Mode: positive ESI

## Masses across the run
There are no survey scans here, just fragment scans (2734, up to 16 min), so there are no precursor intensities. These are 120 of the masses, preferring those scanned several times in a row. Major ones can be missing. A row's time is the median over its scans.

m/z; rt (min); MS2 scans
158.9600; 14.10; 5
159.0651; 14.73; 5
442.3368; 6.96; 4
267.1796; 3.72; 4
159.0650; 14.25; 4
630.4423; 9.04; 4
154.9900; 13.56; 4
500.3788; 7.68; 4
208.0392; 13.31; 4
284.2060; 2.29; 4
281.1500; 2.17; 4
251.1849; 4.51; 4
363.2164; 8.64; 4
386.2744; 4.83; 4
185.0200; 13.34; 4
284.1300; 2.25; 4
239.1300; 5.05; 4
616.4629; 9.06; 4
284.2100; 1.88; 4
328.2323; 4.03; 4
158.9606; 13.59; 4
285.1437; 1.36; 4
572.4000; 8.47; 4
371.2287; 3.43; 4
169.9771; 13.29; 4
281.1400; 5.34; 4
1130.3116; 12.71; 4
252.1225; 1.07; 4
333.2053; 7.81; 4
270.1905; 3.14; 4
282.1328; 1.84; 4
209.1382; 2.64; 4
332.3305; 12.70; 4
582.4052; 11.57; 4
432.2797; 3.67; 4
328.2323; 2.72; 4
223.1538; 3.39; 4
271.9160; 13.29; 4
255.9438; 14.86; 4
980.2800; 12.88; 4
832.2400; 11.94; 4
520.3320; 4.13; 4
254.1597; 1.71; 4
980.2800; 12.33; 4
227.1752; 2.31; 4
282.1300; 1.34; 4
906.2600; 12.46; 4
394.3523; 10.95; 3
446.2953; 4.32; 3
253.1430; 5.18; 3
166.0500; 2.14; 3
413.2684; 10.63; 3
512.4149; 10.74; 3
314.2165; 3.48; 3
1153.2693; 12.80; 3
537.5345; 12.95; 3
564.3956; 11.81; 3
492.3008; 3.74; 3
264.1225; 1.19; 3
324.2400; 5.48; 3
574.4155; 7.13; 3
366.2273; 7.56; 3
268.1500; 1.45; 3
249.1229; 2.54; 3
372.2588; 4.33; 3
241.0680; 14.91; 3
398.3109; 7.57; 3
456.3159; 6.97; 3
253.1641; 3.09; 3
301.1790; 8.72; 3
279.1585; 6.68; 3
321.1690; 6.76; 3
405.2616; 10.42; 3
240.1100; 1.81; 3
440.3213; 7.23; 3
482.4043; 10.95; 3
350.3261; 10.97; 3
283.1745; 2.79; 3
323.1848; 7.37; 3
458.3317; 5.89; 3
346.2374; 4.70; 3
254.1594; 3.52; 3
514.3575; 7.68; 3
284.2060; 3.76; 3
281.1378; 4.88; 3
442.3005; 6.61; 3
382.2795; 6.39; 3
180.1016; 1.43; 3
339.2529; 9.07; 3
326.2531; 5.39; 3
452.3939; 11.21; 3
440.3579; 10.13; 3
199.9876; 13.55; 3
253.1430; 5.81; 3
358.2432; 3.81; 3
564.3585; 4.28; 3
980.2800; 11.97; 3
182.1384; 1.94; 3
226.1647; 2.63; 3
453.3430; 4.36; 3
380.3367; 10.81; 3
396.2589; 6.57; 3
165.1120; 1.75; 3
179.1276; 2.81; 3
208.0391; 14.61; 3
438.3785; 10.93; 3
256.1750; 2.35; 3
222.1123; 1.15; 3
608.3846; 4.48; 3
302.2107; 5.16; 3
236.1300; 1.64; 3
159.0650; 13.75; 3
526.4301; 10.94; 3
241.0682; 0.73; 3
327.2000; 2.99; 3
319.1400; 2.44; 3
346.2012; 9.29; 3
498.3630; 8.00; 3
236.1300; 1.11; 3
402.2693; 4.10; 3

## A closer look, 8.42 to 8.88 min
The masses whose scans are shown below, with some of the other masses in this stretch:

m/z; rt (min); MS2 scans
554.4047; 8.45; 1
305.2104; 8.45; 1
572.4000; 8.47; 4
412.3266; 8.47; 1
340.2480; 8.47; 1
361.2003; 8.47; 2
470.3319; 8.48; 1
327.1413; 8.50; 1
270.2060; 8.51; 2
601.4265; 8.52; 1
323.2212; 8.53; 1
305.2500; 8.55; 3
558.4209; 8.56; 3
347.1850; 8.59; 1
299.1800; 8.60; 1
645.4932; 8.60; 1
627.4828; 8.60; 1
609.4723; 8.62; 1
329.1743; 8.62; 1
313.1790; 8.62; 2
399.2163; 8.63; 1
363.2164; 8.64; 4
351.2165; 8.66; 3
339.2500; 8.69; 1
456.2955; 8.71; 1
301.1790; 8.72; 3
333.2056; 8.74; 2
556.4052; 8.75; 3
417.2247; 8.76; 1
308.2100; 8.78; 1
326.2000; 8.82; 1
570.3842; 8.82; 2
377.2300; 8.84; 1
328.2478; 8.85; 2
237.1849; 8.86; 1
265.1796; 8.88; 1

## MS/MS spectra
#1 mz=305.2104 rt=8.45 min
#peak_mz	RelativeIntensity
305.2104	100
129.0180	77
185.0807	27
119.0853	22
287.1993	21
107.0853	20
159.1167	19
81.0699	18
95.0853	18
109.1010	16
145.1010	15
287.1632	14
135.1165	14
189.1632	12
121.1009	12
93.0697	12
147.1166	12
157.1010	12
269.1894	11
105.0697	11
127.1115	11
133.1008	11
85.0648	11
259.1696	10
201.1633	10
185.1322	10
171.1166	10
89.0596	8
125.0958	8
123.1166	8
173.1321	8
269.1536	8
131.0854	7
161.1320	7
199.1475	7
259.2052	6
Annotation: Likely formula C19H28O3 ([M+H]+, ion C19H29O3+). Estimated probability 0.74.
Peak assignments:
- 81.0699 C6H9+
- 85.0648 C5H9O+
- 93.0697 C7H9+
- 95.0853 C7H11+
- 105.0697 C8H9+
- 107.0853 C8H11+
- 109.1010 C8H13+
- 119.0853 C9H11+
- 123.1166 C9H15+
- 125.0958 C8H13O+
- 127.1115 C8H15O+
- 131.0854 C10H11+
- 135.1165 C10H15+
- 157.1010 C12H13+
- 161.1320 C12H17+
- 171.1166 C13H15+
- 173.1321 C13H17+
- 185.1322 C14H17+
- 189.1632 C14H21+
- 199.1475 C15H19+
- 201.1633 C15H21+
- 259.1696 C17H23O2+ loss of C2H6O
- 259.2052 C18H27O+ loss of CH2O2
- 269.1894 C19H25O+ loss of 2 H2O
- 287.1993 C19H27O2+ loss of H2O
- 305.2104 precursor

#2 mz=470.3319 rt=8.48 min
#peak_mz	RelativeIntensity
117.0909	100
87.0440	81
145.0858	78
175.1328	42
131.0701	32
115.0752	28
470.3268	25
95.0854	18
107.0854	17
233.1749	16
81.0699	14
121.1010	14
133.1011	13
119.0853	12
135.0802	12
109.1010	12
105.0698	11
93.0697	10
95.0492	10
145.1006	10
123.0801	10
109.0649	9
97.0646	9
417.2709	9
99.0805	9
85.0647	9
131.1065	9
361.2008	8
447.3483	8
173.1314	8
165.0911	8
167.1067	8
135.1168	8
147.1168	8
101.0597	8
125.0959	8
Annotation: Likely formula C22H44O9 ([M+NH4]+, ion C22H48NO9+). Estimated probability 0.89.
Peak assignments:
- 81.0699 C6H9+
- 85.0647 C5H9O+
- 87.0440 C4H7O2+
- 93.0697 C7H9+
- 95.0492 C6H7O+
- 95.0854 C7H11+
- 97.0646 C6H9O+
- 99.0805 C6H11O+
- 101.0597 C5H9O2+
- 105.0698 C8H9+
- 107.0854 C8H11+
- 109.0649 C7H9O+
- 109.1010 C8H13+
- 115.0752 C6H11O2+
- 117.0909 C6H13O2+
- 119.0853 C9H11+
- 123.0801 C8H11O+
- 125.0959 C8H13O+
- 131.0701 C6H11O3+
- 131.1065 C7H15O2+
- 135.0802 C9H11O+
- 135.1168 C10H15+
- 165.0911 C10H13O2+
- 167.1067 C10H15O2+
- 173.1314 C13H17+
- 175.1328 C9H19O3+
- 233.1749 C12H25O4+
- 470.3268 precursor

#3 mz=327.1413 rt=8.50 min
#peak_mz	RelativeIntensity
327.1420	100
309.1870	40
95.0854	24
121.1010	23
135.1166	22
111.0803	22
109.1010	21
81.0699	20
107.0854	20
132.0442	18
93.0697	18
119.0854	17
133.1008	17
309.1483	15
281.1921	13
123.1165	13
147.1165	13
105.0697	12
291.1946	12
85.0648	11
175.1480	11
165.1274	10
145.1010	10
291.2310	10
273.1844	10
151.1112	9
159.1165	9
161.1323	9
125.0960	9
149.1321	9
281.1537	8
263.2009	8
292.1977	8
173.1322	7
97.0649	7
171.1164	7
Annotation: Likely formula C14H24O7 ([M+Na]+, ion C14H24NaO7+). Estimated probability 0.91. Class: Carboxylic acids and derivatives. Another ion of the same compound would help confirm this.
Peak assignments:
- 81.0699 C6H9+
- 85.0648 C5H9O+
- 93.0697 C7H9+
- 95.0854 C7H11+
- 97.0649 C6H9O+
- 105.0697 C8H9+
- 107.0854 C8H11+
- 109.1010 C8H13+
- 111.0803 C7H11O+
- 119.0854 C9H11+
- 123.1165 C9H15+
- 125.0960 C8H13O+
- 135.1166 C10H15+
- 149.1321 C11H17+
- 151.1112 C10H15O+
- 161.1323 C12H17+
- 165.1274 C11H17O+
- 171.1164 C13H15+
- 173.1322 C13H17+
- 175.1480 C13H19+
- 327.1420 precursor

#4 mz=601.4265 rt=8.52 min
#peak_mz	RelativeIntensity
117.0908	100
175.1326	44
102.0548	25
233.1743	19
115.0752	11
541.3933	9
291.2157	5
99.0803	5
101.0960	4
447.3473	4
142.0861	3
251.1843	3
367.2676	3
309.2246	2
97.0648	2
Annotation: By mass alone: 117.0908 C6H13O2+, 115.0752 C6H11O2+, 102.0548 C4H8NO2+.

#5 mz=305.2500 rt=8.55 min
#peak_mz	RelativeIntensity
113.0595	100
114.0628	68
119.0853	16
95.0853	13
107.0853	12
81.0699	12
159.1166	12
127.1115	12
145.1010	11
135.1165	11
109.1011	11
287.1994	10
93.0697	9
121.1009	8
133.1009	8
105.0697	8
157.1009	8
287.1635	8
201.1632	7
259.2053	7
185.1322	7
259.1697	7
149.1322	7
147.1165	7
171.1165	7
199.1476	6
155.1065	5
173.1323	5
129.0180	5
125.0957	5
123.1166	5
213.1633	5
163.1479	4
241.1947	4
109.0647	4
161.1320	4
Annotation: Ion formula probably C20H33O2+. Estimated probability 0.80.
Peak assignments:
- 81.0699 C6H9+
- 93.0697 C7H9+
- 95.0853 C7H11+
- 105.0697 C8H9+
- 107.0853 C8H11+
- 109.0647 C7H9O+
- 109.1011 C8H13+
- 113.0595 C6H9O2+
- 119.0853 C9H11+
- 123.1166 C9H15+
- 125.0957 C8H13O+
- 127.1115 C8H15O+
- 135.1165 C10H15+
- 149.1322 C11H17+
- 155.1065 C9H15O2+
- 157.1009 C12H13+
- 161.1320 C12H17+
- 163.1479 C12H19+
- 173.1323 C13H17+
- 201.1632 C15H21+
- 241.1947 C18H25+
- 259.2053 C18H27O+ loss of C2H6O

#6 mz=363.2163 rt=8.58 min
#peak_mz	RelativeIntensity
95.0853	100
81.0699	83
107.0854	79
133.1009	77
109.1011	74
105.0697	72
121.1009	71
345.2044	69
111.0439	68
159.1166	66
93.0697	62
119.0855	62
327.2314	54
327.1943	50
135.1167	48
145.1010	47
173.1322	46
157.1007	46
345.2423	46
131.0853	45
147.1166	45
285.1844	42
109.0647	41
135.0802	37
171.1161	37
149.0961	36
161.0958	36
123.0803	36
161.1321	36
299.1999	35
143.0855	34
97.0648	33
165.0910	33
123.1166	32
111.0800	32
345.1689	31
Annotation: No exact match. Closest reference: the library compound, CC1CCC2(CO)C(C(=O)O)=CCCC2C1(C)CCC(CO)CCO ([M+H-2H2O]+ 319.2268), shifted by +43.9898 (+CO2). 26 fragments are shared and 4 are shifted. Ion formula C21H31O5+. The formula is firmer than the structure.
Peak assignments:
- 81.0699 C6H9+
- 93.0697 C7H9+
- 95.0853 C7H11+
- 97.0648 C6H9O+
- 105.0697 C8H9+
- 107.0854 C8H11+
- 109.1011 C8H13+
- 111.0439 C6H7O2+
- 111.0800 C7H11O+
- 119.0855 C9H11+
- 123.1166 C9H15+
- 131.0853 C10H11+
- 135.1167 C10H15+
- 143.0855 C11H11+
- 157.1007 C12H13+
- 161.0958 C11H13O+
- 161.1321 C12H17+
- 165.0910 C10H13O2+
- 171.1161 C13H15+
- 173.1322 C13H17+
- 299.1999 C20H27O2+ loss of CH2O2 + H2O
- 327.1943 C21H27O3+ loss of 2 H2O
- 345.2044 C21H29O4+ loss of H2O

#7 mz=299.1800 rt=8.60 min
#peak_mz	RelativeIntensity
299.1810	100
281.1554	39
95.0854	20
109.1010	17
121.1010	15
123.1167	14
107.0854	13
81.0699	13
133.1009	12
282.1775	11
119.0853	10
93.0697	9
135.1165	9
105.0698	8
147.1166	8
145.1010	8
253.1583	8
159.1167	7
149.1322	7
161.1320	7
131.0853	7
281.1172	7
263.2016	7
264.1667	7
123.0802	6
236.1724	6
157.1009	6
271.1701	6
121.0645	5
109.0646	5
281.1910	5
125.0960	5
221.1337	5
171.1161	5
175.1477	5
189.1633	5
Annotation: Precursor loses C6H6 to 221.1337. By mass alone: 161.1320 C12H17+, 149.1322 C11H17+, 135.1165 C10H15+, 125.0960 C8H13O+, 123.1167 C9H15+, 123.0802 C8H11O+, 121.0645 C8H9O+, 119.0853 C9H11+, 109.1010 C8H13+, 109.0646 C7H9O+, 107.0854 C8H11+, 105.0698 C8H9+, 95.0854 C7H11+, 93.0697 C7H9+, 81.0699 C6H9+.

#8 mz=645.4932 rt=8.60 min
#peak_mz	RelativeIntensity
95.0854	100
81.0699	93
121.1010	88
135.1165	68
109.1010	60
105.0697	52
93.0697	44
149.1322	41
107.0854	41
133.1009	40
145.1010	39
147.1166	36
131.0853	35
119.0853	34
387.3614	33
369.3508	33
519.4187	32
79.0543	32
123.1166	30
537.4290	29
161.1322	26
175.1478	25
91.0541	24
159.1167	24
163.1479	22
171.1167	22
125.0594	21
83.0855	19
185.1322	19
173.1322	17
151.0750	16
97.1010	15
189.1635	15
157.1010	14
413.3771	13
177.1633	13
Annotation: Ion formula probably C36H69O9+. Another ion of the same compound would help confirm this. Estimated probability 0.74.
Peak assignments:
- 79.0543 C6H7+
- 81.0699 C6H9+
- 83.0855 C6H11+
- 91.0541 C7H7+
- 93.0697 C7H9+
- 95.0854 C7H11+
- 97.1010 C7H13+
- 105.0697 C8H9+
- 107.0854 C8H11+
- 109.1010 C8H13+
- 119.0853 C9H11+
- 123.1166 C9H15+
- 125.0594 C7H9O2+
- 131.0853 C10H11+
- 135.1165 C10H15+
- 149.1322 C11H17+
- 151.0750 C9H11O2+
- 157.1010 C12H13+
- 161.1322 C12H17+
- 163.1479 C12H19+
- 171.1167 C13H15+
- 173.1322 C13H17+
- 175.1478 C13H19+
- 177.1633 C13H21+
- 185.1322 C14H17+
- 189.1635 C14H21+

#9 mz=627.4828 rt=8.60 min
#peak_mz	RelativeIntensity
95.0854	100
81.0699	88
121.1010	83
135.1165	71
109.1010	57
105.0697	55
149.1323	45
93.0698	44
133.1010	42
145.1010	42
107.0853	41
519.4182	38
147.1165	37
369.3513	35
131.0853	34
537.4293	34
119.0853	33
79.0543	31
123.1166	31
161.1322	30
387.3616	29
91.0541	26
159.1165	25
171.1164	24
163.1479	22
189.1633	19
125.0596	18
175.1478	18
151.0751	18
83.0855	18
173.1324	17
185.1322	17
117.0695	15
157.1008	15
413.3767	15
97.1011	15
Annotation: Likely formula C36H66O8 ([M+H]+, ion C36H67O8+). Estimated probability 0.84.
Peak assignments:
- 79.0543 C6H7+
- 81.0699 C6H9+
- 83.0855 C6H11+
- 91.0541 C7H7+
- 93.0698 C7H9+
- 95.0854 C7H11+
- 97.1011 C7H13+
- 105.0697 C8H9+
- 107.0853 C8H11+
- 109.1010 C8H13+
- 117.0695 C9H9+
- 119.0853 C9H11+
- 123.1166 C9H15+
- 125.0596 C7H9O2+
- 131.0853 C10H11+
- 135.1165 C10H15+
- 149.1323 C11H17+
- 151.0751 C9H11O2+
- 157.1008 C12H13+
- 161.1322 C12H17+
- 163.1479 C12H19+
- 171.1164 C13H15+
- 173.1324 C13H17+
- 175.1478 C13H19+
- 185.1322 C14H17+
- 189.1633 C14H21+
- 387.3616 C27H47O+
- 537.4293 C36H57O3+

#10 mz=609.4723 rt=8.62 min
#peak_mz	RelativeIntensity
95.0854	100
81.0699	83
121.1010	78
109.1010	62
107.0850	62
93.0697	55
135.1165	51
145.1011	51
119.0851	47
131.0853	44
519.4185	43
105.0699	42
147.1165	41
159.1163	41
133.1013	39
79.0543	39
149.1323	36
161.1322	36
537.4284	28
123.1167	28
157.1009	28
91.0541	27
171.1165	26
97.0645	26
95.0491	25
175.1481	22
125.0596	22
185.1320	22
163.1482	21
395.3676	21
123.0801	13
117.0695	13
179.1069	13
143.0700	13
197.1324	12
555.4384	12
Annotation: Comes out with scan 9, and together they fit one molecule, C36H66O8, as [M+H]+ there and [M+H-H2O]+ here. So this ion is probably C36H65O7+.
Peak assignments:
- 79.0543 C6H7+
- 81.0699 C6H9+
- 91.0541 C7H7+
- 93.0697 C7H9+
- 95.0491 C6H7O+
- 95.0854 C7H11+
- 97.0645 C6H9O+
- 105.0699 C8H9+
- 107.0850 C8H11+
- 109.1010 C8H13+
- 117.0695 C9H9+
- 119.0851 C9H11+
- 123.0801 C8H11O+
- 123.1167 C9H15+
- 125.0596 C7H9O2+
- 131.0853 C10H11+
- 135.1165 C10H15+
- 143.0700 C7H11O3+
- 149.1323 C11H17+
- 157.1009 C12H13+
- 161.1322 C12H17+
- 163.1482 C12H19+
- 171.1165 C13H15+
- 175.1481 C13H19+
- 179.1069 C11H15O2+
- 185.1320 C14H17+
- 197.1324 C15H17+
- 519.4185 C36H55O2+
- 537.4284 C36H57O3+
- 555.4384 C36H59O4+ loss of 3 H2O

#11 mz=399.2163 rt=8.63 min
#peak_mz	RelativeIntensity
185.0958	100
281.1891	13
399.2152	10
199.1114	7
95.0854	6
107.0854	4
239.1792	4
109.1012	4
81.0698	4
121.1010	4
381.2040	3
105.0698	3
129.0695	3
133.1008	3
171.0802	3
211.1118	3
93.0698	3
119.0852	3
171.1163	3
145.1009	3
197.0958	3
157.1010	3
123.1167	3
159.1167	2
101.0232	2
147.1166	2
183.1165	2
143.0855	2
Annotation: The ion is C24H31O5+. Estimated probability 0.99.
Peak assignments:
- 95.0854 C7H11+
- 107.0854 C8H11+
- 185.0958 C13H13O+
- 199.1114 C14H15O+
- 281.1891 C20H25O+
- 399.2152 precursor

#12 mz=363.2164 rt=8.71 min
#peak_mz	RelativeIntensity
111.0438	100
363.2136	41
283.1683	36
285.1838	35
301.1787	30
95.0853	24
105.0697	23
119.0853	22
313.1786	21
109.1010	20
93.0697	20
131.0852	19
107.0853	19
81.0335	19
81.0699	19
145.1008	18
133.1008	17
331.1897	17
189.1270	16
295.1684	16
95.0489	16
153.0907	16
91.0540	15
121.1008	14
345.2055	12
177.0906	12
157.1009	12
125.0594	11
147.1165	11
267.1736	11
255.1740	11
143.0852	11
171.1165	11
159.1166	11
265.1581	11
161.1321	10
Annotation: The ion is C21H31O5+. Estimated probability 1.00.
Peak assignments:
- 81.0335 C5H5O+
- 81.0699 C6H9+
- 91.0540 C7H7+
- 93.0697 C7H9+
- 95.0489 C6H7O+
- 95.0853 C7H11+
- 105.0697 C8H9+
- 107.0853 C8H11+
- 109.1010 C8H13+
- 111.0438 C6H7O2+
- 119.0853 C9H11+
- 125.0594 C7H9O2+
- 131.0852 C10H11+
- 143.0852 C11H11+
- 153.0907 C9H13O2+
- 157.1009 C12H13+
- 161.1321 C12H17+
- 171.1165 C13H15+
- 177.0906 C11H13O2+
- 189.1270 C13H17O+
- 255.1740 C18H23O+
- 265.1581 C19H21O+
- 267.1736 C19H23O+
- 283.1683 C19H23O2+
- 285.1838 C19H25O2+ loss of C2H6O3
- 295.1684 C20H23O2+
- 301.1787 C19H25O3+ loss of C2H6O2
- 313.1786 C20H25O3+
- 331.1897 C20H27O4+ loss of CH4O
- 345.2055 C21H29O4+ loss of H2O
- 363.2136 precursor

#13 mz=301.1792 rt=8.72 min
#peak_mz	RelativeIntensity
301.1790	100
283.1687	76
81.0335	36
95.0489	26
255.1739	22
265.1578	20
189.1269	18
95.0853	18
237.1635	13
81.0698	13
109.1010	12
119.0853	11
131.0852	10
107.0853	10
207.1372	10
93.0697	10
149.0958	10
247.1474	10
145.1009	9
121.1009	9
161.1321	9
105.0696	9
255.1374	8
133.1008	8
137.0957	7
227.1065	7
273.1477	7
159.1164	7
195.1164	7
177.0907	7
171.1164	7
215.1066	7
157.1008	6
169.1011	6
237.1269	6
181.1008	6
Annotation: The ion is C19H25O3+. Estimated probability 0.99.
Peak assignments:
- 81.0335 C5H5O+
- 81.0698 C6H9+
- 93.0697 C7H9+
- 95.0489 C6H7O+
- 95.0853 C7H11+
- 105.0696 C8H9+
- 107.0853 C8H11+
- 109.1010 C8H13+
- 119.0853 C9H11+
- 131.0852 C10H11+
- 137.0957 C9H13O+
- 149.0958 C10H13O+
- 157.1008 C12H13+
- 161.1321 C12H17+
- 169.1011 C13H13+
- 171.1164 C13H15+
- 177.0907 C11H13O2+
- 181.1008 C14H13+
- 189.1269 C13H17O+
- 195.1164 C15H15+
- 207.1372 C13H19O2+ loss of C6H6O
- 215.1066 C14H15O2+ loss of C5H10O
- 227.1065 C15H15O2+ loss of C4H10O
- 237.1269 C17H17O+
- 237.1635 C18H21+ loss of CH2O2 + H2O
- 247.1474 C19H19+ loss of 3 H2O
- 255.1374 C17H19O2+ loss of C2H6O
- 255.1739 C18H23O+ loss of CH2O2
- 265.1578 C19H21O+ loss of 2 H2O
- 273.1477 C17H21O3+ loss of C2H4
- 283.1687 C19H23O2+ loss of H2O
- 301.1790 precursor

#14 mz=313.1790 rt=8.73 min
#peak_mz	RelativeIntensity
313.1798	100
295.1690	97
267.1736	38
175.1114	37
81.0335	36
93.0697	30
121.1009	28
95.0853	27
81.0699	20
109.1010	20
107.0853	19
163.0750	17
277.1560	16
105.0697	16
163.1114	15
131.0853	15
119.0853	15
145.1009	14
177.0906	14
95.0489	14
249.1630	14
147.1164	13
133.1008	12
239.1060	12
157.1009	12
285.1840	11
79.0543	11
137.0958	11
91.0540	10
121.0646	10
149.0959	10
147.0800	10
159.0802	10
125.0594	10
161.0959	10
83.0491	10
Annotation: The ion is C20H25O3+. Estimated probability 0.99.
Peak assignments:
- 79.0543 C6H7+
- 81.0335 C5H5O+
- 81.0699 C6H9+
- 83.0491 C5H7O+
- 91.0540 C7H7+
- 93.0697 C7H9+
- 95.0489 C6H7O+
- 95.0853 C7H11+
- 105.0697 C8H9+
- 107.0853 C8H11+
- 109.1010 C8H13+
- 119.0853 C9H11+
- 121.0646 C8H9O+
- 125.0594 C7H9O2+
- 131.0853 C10H11+
- 137.0958 C9H13O+
- 147.0800 C10H11O+
- 149.0959 C10H13O+
- 157.1009 C12H13+
- 159.0802 C11H11O+
- 161.0959 C11H13O+
- 163.0750 C10H11O2+
- 163.1114 C11H15O+
- 175.1114 C12H15O+
- 177.0906 C11H13O2+
- 239.1060 C16H15O2+ loss of C4H10O
- 249.1630 C19H21+ loss of CH2O2 + H2O
- 267.1736 C19H23O+ loss of CH2O2
- 285.1840 C19H25O2+ loss of CO
- 295.1690 C20H23O2+ loss of H2O
- 313.1798 precursor

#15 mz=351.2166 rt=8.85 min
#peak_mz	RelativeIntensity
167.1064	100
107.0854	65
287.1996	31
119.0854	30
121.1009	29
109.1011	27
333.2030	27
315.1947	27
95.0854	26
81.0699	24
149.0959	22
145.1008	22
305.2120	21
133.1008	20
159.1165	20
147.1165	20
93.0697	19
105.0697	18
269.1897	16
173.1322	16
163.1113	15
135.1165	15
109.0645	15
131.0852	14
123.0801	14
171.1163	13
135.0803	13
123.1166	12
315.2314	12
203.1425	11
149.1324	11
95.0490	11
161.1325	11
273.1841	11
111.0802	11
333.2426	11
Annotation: The ion is C20H31O5+. Estimated probability 1.00.
Peak assignments:
- 81.0699 C6H9+
- 93.0697 C7H9+
- 95.0490 C6H7O+
- 95.0854 C7H11+
- 105.0697 C8H9+
- 107.0854 C8H11+
- 109.0645 C7H9O+
- 109.1011 C8H13+
- 111.0802 C7H11O+
- 119.0854 C9H11+
- 123.0801 C8H11O+
- 123.1166 C9H15+
- 131.0852 C10H11+
- 135.0803 C9H11O+
- 135.1165 C10H15+
- 149.0959 C10H13O+
- 149.1324 C11H17+
- 161.1325 C12H17+
- 163.1113 C11H15O+
- 167.1064 C10H15O2+
- 171.1163 C13H15+
- 173.1322 C13H17+
- 203.1425 C14H19O+
- 269.1897 C19H25O+
- 273.1841 C18H25O2+ loss of C2H6O3
- 287.1996 C19H27O2+ loss of CH2O2 + H2O
- 315.1947 C20H27O3+ loss of 2 H2O

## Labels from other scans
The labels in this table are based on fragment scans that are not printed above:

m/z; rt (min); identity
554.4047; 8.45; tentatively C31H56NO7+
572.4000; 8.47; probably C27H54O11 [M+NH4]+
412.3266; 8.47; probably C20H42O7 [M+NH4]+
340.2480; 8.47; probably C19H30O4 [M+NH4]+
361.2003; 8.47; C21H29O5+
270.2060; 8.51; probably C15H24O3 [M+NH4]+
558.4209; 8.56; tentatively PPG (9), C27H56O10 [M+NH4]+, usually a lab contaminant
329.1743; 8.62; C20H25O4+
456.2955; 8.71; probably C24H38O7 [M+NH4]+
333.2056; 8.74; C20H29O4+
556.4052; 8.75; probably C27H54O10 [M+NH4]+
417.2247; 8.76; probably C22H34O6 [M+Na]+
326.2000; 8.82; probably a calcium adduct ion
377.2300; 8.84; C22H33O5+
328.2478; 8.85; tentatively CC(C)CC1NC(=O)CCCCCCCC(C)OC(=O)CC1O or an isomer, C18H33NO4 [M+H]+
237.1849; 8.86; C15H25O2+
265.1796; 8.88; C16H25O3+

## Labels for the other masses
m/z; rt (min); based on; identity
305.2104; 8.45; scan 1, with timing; probably [M+H-H2O]+ of the molecule that gives 340.2480 (C19H30O4)
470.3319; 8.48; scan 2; probably C22H44O9 [M+NH4]+
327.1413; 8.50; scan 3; probably C14H24O7 [M+Na]+
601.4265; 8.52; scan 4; not assigned
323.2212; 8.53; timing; probably [M+H]+ of the molecule that gives 340.2480 (C19H30O4)
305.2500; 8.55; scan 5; tentatively C20H33O2+
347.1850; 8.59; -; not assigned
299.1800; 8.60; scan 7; not assigned
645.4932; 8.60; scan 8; tentatively C36H69O9+
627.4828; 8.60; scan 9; probably C36H66O8 [M+H]+
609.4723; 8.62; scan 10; tentatively C36H65O7+
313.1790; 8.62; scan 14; C20H25O3+
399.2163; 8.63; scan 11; C24H31O5+
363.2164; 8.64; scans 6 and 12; C21H31O5+
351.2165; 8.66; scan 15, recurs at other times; C20H31O5+ (perhaps background, or a peak's tail)
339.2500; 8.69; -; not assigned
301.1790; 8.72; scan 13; C19H25O3+
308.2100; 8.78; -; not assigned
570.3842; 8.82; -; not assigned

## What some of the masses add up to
- At 8.47 min, 3 masses probably come from one molecule, C19H30O4: 340.2480 [M+NH4]+, 323.2212 [M+H]+ and 305.2104 [M+H-H2O]+.